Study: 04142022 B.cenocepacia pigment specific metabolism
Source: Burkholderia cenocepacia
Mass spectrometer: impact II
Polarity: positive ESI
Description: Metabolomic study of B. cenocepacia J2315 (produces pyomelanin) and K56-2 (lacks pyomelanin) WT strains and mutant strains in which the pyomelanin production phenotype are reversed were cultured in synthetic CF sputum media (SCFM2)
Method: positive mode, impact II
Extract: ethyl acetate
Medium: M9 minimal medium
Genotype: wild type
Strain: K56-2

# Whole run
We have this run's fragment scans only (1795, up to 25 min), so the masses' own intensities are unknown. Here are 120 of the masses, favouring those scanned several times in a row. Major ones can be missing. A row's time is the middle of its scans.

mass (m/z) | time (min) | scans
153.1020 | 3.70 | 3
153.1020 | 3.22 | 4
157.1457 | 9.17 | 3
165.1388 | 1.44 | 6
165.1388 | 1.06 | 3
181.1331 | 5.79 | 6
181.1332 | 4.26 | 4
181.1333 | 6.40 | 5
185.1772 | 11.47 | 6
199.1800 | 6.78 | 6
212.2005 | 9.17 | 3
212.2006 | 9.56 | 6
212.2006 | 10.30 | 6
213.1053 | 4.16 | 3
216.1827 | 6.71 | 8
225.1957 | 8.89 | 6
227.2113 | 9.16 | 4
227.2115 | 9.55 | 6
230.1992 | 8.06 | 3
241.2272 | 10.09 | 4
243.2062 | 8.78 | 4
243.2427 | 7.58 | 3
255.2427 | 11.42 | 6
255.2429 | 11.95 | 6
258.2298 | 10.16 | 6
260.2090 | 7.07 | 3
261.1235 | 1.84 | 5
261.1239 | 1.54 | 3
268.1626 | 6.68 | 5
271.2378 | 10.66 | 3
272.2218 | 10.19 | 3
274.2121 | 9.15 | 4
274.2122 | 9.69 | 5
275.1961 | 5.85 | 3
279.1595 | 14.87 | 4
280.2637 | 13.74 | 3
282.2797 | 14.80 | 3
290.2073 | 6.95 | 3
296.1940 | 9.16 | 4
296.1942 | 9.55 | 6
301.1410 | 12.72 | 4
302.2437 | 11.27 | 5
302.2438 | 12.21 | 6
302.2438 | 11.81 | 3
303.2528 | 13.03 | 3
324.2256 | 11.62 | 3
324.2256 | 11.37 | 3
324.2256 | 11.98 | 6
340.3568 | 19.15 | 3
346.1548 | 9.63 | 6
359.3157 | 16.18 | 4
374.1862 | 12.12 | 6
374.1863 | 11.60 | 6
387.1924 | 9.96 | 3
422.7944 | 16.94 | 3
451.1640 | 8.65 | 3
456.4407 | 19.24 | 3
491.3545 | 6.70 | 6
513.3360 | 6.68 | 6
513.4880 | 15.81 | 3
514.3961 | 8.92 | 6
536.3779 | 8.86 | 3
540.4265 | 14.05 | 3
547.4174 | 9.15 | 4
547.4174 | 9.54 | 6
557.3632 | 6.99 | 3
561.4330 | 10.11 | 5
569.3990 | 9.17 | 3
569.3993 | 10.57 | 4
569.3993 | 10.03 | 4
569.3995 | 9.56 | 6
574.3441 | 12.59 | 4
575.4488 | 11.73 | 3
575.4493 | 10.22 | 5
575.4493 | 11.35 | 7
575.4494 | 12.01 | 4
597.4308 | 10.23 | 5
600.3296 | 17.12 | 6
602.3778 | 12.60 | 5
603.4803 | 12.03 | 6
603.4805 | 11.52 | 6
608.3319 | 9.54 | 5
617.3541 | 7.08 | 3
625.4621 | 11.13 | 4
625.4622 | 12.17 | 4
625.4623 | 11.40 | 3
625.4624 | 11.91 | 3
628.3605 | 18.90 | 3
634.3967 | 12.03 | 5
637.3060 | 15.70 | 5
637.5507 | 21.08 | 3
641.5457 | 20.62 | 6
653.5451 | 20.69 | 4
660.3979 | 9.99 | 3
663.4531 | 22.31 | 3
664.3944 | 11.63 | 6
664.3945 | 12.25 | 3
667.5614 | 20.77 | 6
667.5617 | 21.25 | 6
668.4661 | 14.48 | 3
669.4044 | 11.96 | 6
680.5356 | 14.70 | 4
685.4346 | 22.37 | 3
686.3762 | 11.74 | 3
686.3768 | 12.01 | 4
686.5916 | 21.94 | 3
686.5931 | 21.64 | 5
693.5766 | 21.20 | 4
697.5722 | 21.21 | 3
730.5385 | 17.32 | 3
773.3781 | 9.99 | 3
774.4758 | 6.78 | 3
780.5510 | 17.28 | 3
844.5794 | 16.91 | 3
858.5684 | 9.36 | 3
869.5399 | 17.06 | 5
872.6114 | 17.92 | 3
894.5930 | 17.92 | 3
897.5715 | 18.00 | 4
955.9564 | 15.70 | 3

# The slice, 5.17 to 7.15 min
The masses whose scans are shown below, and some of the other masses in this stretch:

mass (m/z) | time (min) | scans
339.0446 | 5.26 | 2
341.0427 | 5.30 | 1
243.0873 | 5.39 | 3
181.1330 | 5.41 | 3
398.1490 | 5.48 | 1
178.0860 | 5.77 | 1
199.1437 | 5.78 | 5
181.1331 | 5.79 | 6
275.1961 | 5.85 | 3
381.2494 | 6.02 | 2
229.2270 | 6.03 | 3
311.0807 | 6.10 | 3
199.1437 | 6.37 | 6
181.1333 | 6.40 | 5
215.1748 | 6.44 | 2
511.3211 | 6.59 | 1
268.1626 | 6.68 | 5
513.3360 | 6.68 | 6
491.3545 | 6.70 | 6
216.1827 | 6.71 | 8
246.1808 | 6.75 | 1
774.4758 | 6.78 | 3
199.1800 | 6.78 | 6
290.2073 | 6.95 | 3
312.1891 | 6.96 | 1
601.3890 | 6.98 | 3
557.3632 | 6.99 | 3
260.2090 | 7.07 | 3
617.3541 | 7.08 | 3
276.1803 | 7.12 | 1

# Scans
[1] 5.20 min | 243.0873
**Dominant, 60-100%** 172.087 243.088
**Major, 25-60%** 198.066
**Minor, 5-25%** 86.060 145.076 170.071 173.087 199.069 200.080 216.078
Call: [M+H]+ of lumichrome (C12H10N4O2); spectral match. Cc1cc2nc3[nH]c(=O)[nH]c(=O)c3nc2cc1C Stereochemistry is not determined. Class: Pteridines and derivatives.

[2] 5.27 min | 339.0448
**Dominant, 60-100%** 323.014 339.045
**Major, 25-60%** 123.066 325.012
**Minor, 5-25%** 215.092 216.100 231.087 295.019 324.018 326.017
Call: [M+H]+ of C13H15BrN4O2, probably Brodimoprim, COc1cc(Cc2cnc(N)nc2N)cc(OC)c1Br. Class: Phenol ethers.
Chance of each structure for C13H15BrN4O2 [M+H]+:
- Brodimoprim, COc1cc(Cc2cnc(N)nc2N)cc(OC)c1Br (78%)
- COc1cc(Cc2cnc(N)nc2N)cc(Br)c1OC (12%)
- not listed (10%)

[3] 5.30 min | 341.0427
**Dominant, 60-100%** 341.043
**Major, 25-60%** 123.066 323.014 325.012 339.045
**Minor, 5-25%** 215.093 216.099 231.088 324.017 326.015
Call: Ion formula probably C13H16BrN4O2+. What was isolated is the M+2 isotope of that ion.

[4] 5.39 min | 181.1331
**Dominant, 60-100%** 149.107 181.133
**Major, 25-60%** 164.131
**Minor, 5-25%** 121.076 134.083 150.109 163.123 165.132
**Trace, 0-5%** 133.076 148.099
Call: Ion C10H17N2O+, likely [M+H]+ of C10H16N2O; structure open.
Chance of each structure for C10H16N2O [M+H]+:
- 1-oxido-2,5-di(propan-2-yl)pyrazin-1-ium, CC(C)c1c[n+]([O-])c(C(C)C)cn1 (27%)
- not listed (73%)

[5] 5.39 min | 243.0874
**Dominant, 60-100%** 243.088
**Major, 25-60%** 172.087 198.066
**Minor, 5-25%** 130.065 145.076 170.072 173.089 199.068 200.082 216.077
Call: [M+H]+, C12H10N4O2, c1c(C)c(C)cc2nc3c(=O)[nH]c(=O)[nH]c3nc12, lumichrome [level 2]. Class: Organoheterocyclic compounds > Pteridines and derivatives.

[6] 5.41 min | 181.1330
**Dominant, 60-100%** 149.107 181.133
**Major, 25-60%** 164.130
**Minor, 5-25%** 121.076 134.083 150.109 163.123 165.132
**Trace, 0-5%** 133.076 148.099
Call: Ion C10H17N2O+, likely [M+H]+ of C10H16N2O; structure open.
Chance of each structure for C10H16N2O [M+H]+:
- 1-oxido-2,5-di(propan-2-yl)pyrazin-1-ium, CC(C)c1c[n+]([O-])c(C(C)C)cn1 (27%)
- not listed (73%)

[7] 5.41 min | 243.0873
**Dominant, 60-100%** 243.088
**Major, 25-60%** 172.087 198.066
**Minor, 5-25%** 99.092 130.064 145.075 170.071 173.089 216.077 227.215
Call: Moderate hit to lumichrome, Cc1cc2nc3[nH]c(=O)[nH]c(=O)c3nc2cc1C; C12H10N4O2 as [M+H]+. The formula is firmer than the structure. Compound class: Organoheterocyclic compounds / Pteridines and derivatives.

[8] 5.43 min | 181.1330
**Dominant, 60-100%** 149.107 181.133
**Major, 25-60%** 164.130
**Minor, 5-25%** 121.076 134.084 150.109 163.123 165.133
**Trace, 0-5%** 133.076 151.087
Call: Ion C10H17N2O+, likely [M+H]+ of C10H16N2O; structure open.
Chance of each structure for C10H16N2O [M+H]+:
- 1-oxido-2,5-di(propan-2-yl)pyrazin-1-ium, CC(C)c1c[n+]([O-])c(C(C)C)cn1 (28%)
- not listed (72%)

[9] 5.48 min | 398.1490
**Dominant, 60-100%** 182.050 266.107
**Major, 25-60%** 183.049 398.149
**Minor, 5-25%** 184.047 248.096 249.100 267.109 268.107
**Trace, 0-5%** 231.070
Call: Precursor loses C5H8O4 to 266.107. Tentatively 2-Methylthioribosyl-trans-zeatin, CSc1nc(NCC=C(C)CO)c2ncn(C3OC(CO)C(O)C3O)c2n1 (C16H23N5O5S, [M+H]+).
Chance of each structure for C16H23N5O5S [M+H]+:
- 2-Methylthioribosyl-trans-zeatin, CSc1nc(NCC=C(C)CO)c2ncn(C3OC(CO)C(O)C3O)c2n1 (67%)
- not listed (33%)

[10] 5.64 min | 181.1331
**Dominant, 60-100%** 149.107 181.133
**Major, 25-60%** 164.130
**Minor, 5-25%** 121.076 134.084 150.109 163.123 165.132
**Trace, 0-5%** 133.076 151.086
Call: Ion C10H17N2O+, likely [M+H]+ of C10H16N2O; structure open.
Chance of each structure for C10H16N2O [M+H]+:
- 1-oxido-2,5-di(propan-2-yl)pyrazin-1-ium, CC(C)c1c[n+]([O-])c(C(C)C)cn1 (27%)
- not listed (73%)

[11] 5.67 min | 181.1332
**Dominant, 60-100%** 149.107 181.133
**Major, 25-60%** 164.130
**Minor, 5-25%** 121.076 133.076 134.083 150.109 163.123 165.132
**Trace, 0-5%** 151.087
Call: Ion C10H17N2O+, likely [M+H]+ of C10H16N2O; structure open.
Chance of each structure for C10H16N2O [M+H]+:
- 1-oxido-2,5-di(propan-2-yl)pyrazin-1-ium, CC(C)c1c[n+]([O-])c(C(C)C)cn1 (28%)
- not listed (72%)

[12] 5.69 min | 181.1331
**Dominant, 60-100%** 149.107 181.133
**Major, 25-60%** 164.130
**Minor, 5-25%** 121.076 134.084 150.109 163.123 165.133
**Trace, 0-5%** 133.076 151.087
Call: Ion C10H17N2O+, likely [M+H]+ of C10H16N2O; structure open.
Chance of each structure for C10H16N2O [M+H]+:
- 1-oxido-2,5-di(propan-2-yl)pyrazin-1-ium, CC(C)c1c[n+]([O-])c(C(C)C)cn1 (28%)
- not listed (72%)

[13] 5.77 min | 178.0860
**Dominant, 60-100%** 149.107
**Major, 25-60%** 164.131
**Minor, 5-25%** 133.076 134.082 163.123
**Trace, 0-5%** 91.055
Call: Ion formula probably C10H12NO2+. Some main peaks are unassigned, so the spectrum may be mixed.

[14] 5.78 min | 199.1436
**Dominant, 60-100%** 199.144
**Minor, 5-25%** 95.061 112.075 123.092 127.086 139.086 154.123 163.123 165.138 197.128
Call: Precursor loses 2 H2O to 163.123, CH3NO to 154.123. Ion C10H19N2O2+, likely [M+H]+ of C10H18N2O2; structure open.

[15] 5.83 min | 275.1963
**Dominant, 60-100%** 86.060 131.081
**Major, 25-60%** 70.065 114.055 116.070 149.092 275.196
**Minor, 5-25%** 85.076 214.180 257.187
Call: Ion C13H27N2O4+, likely [M+H]+ of C13H26N2O4; structure open. Class: Carboxylic acids and derivatives.
Chance of each structure for C13H26N2O4 [M+H]+:
- CCCCCCCC(=O)N(O)CCCC(N)C(=O)O (in silico) (13%)
- not listed (87%)

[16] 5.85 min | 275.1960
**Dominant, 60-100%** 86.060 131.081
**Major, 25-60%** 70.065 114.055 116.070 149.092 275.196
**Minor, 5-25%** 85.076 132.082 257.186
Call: Ion C13H27N2O4+, likely [M+H]+ of C13H26N2O4; structure open. Class: Carboxylic acids and derivatives.
Chance of each structure for C13H26N2O4 [M+H]+:
- CCCCCCCC(=O)N(O)CCCC(N)C(=O)O (in silico) (13%)
- not listed (87%)

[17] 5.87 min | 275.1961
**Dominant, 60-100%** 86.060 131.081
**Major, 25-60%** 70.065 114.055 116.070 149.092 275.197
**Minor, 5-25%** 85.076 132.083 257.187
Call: Ion C13H27N2O4+, likely [M+H]+ of C13H26N2O4; structure open. Class: Carboxylic acids and derivatives.
Chance of each structure for C13H26N2O4 [M+H]+:
- CCCCCCCC(=O)N(O)CCCC(N)C(=O)O (in silico) (13%)
- not listed (87%)

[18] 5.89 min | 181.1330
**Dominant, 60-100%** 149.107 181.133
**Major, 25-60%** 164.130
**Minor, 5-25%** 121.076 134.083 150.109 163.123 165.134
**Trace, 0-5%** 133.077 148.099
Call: Ion C10H17N2O+, likely [M+H]+ of C10H16N2O; structure open.
Chance of each structure for C10H16N2O [M+H]+:
- 1-oxido-2,5-di(propan-2-yl)pyrazin-1-ium, CC(C)c1c[n+]([O-])c(C(C)C)cn1 (28%)
- not listed (72%)

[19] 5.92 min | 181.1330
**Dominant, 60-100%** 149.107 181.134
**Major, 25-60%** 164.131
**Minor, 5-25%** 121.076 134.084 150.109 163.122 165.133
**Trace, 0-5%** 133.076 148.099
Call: Ion C10H17N2O+, likely [M+H]+ of C10H16N2O; structure open.
Chance of each structure for C10H16N2O [M+H]+:
- 1-oxido-2,5-di(propan-2-yl)pyrazin-1-ium, CC(C)c1c[n+]([O-])c(C(C)C)cn1 (28%)
- not listed (72%)

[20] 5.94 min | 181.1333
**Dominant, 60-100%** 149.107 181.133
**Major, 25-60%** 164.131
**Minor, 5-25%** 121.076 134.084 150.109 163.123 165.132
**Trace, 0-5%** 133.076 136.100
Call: Ion C10H17N2O+, likely [M+H]+ of C10H16N2O; structure open.
Chance of each structure for C10H16N2O [M+H]+:
- 1-oxido-2,5-di(propan-2-yl)pyrazin-1-ium, CC(C)c1c[n+]([O-])c(C(C)C)cn1 (28%)
- not listed (72%)

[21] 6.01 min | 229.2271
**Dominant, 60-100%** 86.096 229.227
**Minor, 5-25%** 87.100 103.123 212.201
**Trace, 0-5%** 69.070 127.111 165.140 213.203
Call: [M+H]+ of C13H28N2O; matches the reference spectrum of CCCCCCCC(=O)NCCCCCN.

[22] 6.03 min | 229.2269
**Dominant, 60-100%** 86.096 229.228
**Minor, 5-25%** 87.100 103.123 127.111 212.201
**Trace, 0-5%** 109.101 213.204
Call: [M+H]+ of C13H28N2O; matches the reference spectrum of CCCCCCCC(=O)NCCCCCN.

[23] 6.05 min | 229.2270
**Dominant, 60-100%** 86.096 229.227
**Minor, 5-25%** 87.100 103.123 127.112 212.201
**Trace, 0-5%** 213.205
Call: C13H28N2O, [M+H]+, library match (level 2). SMILES CCCCCCCC(=O)NCCCCCN

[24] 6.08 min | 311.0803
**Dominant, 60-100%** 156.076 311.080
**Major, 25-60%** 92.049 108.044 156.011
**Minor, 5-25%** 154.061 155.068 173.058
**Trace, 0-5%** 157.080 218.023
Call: Sulfadimethoxine, C12H14N4O4S, [M+H]+, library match (level 2). SMILES c1cc(N)ccc1S(=O)(=O)Nc1cc(OC)nc(OC)n1 Ambiguous: Sulfadoxine (COc1ncnc(NS(=O)(=O)c2ccc(N)cc2)c1OC) fits too. (Benzene and substituted derivatives)

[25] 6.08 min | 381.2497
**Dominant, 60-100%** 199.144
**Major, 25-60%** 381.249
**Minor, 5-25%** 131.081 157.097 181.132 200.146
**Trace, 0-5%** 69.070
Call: Ion formula probably C19H33N4O4+.

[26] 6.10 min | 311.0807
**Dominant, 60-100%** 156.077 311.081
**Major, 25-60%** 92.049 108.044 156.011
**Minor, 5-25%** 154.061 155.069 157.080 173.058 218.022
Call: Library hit: Sulfadimethoxine; C12H14N4O4S; [M+H]+; COc1cc(NS(=O)(=O)c2ccc(N)cc2)nc(OC)n1. Ambiguous: Sulfadoxine (COc1ncnc(NS(=O)(=O)c2ccc(N)cc2)c1OC) fits too. (Benzenoids > Benzene and substituted derivatives)

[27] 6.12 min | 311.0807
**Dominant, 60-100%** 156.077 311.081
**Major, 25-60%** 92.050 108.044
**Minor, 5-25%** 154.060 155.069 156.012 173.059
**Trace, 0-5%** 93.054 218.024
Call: Sulfadimethoxine, C12H14N4O4S, [M+H]+, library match (level 2). SMILES c1(OC)cc(NS(=O)(=O)c2ccc(N)cc2)nc(OC)n1 Could also be Sulfadoxine (COc1ncnc(NS(=O)(=O)c2ccc(N)cc2)c1OC). Class: Benzene and substituted derivatives.

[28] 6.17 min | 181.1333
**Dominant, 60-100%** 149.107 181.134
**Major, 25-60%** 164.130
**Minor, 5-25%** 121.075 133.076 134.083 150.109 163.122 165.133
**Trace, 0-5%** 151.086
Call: Ion C10H17N2O+, likely [M+H]+ of C10H16N2O; structure open.
Chance of each structure for C10H16N2O [M+H]+:
- 1-oxido-2,5-di(propan-2-yl)pyrazin-1-ium, CC(C)c1c[n+]([O-])c(C(C)C)cn1 (28%)
- not listed (72%)

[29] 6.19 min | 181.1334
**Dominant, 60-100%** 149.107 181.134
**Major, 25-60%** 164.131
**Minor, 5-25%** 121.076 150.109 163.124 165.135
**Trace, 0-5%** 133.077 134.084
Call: Ion C10H17N2O+, likely [M+H]+ of C10H16N2O; structure open.

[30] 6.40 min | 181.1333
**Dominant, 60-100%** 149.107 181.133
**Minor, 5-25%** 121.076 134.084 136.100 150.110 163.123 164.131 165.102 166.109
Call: Ion C10H17N2O+, likely [M+H]+ of C10H16N2O; structure open.
Chance of each structure for C10H16N2O [M+H]+:
- 1-oxido-2,5-di(propan-2-yl)pyrazin-1-ium, CC(C)c1c[n+]([O-])c(C(C)C)cn1 (28%)
- not listed (72%)

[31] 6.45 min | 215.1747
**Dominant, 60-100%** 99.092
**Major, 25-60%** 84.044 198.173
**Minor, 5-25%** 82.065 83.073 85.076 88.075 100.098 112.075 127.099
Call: Ion C11H23N2O2+, likely [M+H]+ of C11H22N2O2; structure open.

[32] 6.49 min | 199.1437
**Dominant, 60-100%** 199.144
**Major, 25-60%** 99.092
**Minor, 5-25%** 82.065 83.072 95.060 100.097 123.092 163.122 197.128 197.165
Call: Ion formula C10H19N2O2+; adduct and structure open.

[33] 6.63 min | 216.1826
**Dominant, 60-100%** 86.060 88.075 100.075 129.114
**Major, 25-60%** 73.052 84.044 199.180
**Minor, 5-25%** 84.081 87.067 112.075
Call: No formula scored well. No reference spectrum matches.

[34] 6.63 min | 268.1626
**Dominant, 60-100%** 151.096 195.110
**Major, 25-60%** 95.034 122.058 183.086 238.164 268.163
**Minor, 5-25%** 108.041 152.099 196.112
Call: Ion C11H23N3NaO3+, likely [M+Na]+ of C11H23N3O3; structure open. Another ion of the same compound would help confirm this.

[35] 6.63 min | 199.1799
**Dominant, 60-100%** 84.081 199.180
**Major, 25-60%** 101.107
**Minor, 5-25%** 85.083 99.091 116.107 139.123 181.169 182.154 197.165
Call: Ion formula C11H23N2O+; adduct and structure open.

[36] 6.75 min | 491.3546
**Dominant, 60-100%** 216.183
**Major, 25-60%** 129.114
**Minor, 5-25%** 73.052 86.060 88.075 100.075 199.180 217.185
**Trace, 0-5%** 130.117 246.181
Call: Ion C22H47N6O6+, likely [2M+H]+ of C11H23N3O3; structure open. Another ion of the same compound would help confirm this.

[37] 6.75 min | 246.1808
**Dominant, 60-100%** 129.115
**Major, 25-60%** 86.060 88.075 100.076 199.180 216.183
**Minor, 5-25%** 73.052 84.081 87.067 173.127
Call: Comes out with scan 34, and the two masses fit one molecule, C11H23N3O3, as [M+Na]+ there and [M+H]+ here. That would make the ion C11H24N3O3+.

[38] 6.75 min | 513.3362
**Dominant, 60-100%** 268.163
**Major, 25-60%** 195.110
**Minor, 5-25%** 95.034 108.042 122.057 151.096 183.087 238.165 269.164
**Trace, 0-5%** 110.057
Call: Appears at about the same time as scan 34, and together they fit one molecule, C11H23N3O3, as [M+Na]+ there and [2M+Na]+ here. The ion is then C22H46N6NaO6+.

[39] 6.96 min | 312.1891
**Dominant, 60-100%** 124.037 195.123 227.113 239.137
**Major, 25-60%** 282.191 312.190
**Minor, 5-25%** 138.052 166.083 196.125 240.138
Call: Ion C13H27N3NaO4+, likely [M+Na]+ of C13H27N3O4; structure open. Another ion of the same compound would help confirm this.

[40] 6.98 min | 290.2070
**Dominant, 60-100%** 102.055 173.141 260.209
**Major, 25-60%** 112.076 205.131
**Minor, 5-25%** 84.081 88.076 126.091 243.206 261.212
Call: Elutes with scan 39, and the two masses fit one molecule, C13H27N3O4, as [M+Na]+ there and [M+H]+ here. That would make the ion C13H28N3O4+.

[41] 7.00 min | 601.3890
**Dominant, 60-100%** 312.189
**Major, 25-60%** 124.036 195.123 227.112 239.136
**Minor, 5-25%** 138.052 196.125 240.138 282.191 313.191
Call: Appears at about the same time as scan 39, and the two masses fit one molecule, C13H27N3O4, as [M+Na]+ there and [2M+Na]+ here. So this ion is probably C26H54N6NaO8+.

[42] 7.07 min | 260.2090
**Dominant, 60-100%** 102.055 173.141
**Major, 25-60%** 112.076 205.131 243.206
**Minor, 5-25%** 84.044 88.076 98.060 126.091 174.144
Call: No formula scored well. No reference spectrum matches.

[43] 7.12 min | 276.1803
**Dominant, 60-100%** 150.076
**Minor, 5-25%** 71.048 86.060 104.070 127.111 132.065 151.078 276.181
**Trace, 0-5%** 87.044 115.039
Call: Ion formula probably C13H26NO5+.

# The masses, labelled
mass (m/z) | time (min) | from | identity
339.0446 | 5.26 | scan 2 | likely Brodimoprim, C13H15BrN4O2 [M+H]+
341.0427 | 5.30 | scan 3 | perhaps an isotope peak of C13H16BrN4O2+
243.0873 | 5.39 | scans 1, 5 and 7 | putatively lumichrome, C12H10N4O2 [M+H]+
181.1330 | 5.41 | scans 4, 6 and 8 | probably C10H16N2O [M+H]+
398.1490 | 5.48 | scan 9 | tentatively 2-Methylthioribosyl-trans-zeatin, C16H23N5O5S [M+H]+
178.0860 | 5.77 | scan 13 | tentatively C10H12NO2+ (the spectrum may be mixed)
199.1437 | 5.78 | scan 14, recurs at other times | probably C10H18N2O2 [M+H]+ (perhaps background, or a peak's tail)
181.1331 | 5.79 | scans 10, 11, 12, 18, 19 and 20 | probably C10H16N2O [M+H]+
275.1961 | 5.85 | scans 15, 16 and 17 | probably C13H26N2O4 [M+H]+
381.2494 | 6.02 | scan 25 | tentatively C19H33N4O4+
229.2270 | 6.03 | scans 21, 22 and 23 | putatively CCCCCCCC(=O)NCCCCCN, C13H28N2O [M+H]+
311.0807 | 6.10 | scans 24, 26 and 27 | putatively Sulfadimethoxine or an isomer, C12H14N4O4S [M+H]+, often an added standard
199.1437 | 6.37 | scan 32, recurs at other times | C10H19N2O2+ (perhaps background, or a peak's tail)
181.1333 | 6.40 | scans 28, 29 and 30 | probably C10H16N2O [M+H]+
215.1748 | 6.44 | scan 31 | probably C11H22N2O2 [M+H]+
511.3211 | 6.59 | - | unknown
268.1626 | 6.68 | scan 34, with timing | probably [M+Na]+ of the molecule that gives 246.1808 (C11H23N3O3)
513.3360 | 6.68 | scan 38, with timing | probably [2M+Na]+ of the molecule that gives 246.1808 (C11H23N3O3)
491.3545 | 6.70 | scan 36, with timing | probably [2M+H]+ of the molecule that gives 246.1808 (C11H23N3O3)
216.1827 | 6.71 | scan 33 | unknown
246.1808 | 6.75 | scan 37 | probably C11H23N3O3 [M+H]+
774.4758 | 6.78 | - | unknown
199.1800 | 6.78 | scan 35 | C11H23N2O+
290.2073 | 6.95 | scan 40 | probably C13H27N3O4 [M+H]+
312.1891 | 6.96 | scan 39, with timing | probably [M+Na]+ of the molecule that gives 290.2073 (C13H27N3O4)
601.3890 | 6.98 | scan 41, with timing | probably [2M+Na]+ of the molecule that gives 290.2073 (C13H27N3O4)
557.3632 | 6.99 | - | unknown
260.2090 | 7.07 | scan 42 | unknown
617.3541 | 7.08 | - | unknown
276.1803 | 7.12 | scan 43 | tentatively C13H26NO5+

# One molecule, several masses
- At 6.75 min, 4 masses probably come from one molecule, C11H23N3O3: 246.1808 [M+H]+, 268.1626 [M+Na]+, 491.3545 [2M+H]+ and 513.3360 [2M+Na]+.
- At 6.95 min, 3 masses probably come from one molecule, C13H27N3O4: 290.2073 [M+H]+, 312.1891 [M+Na]+ and 601.3890 [2M+Na]+.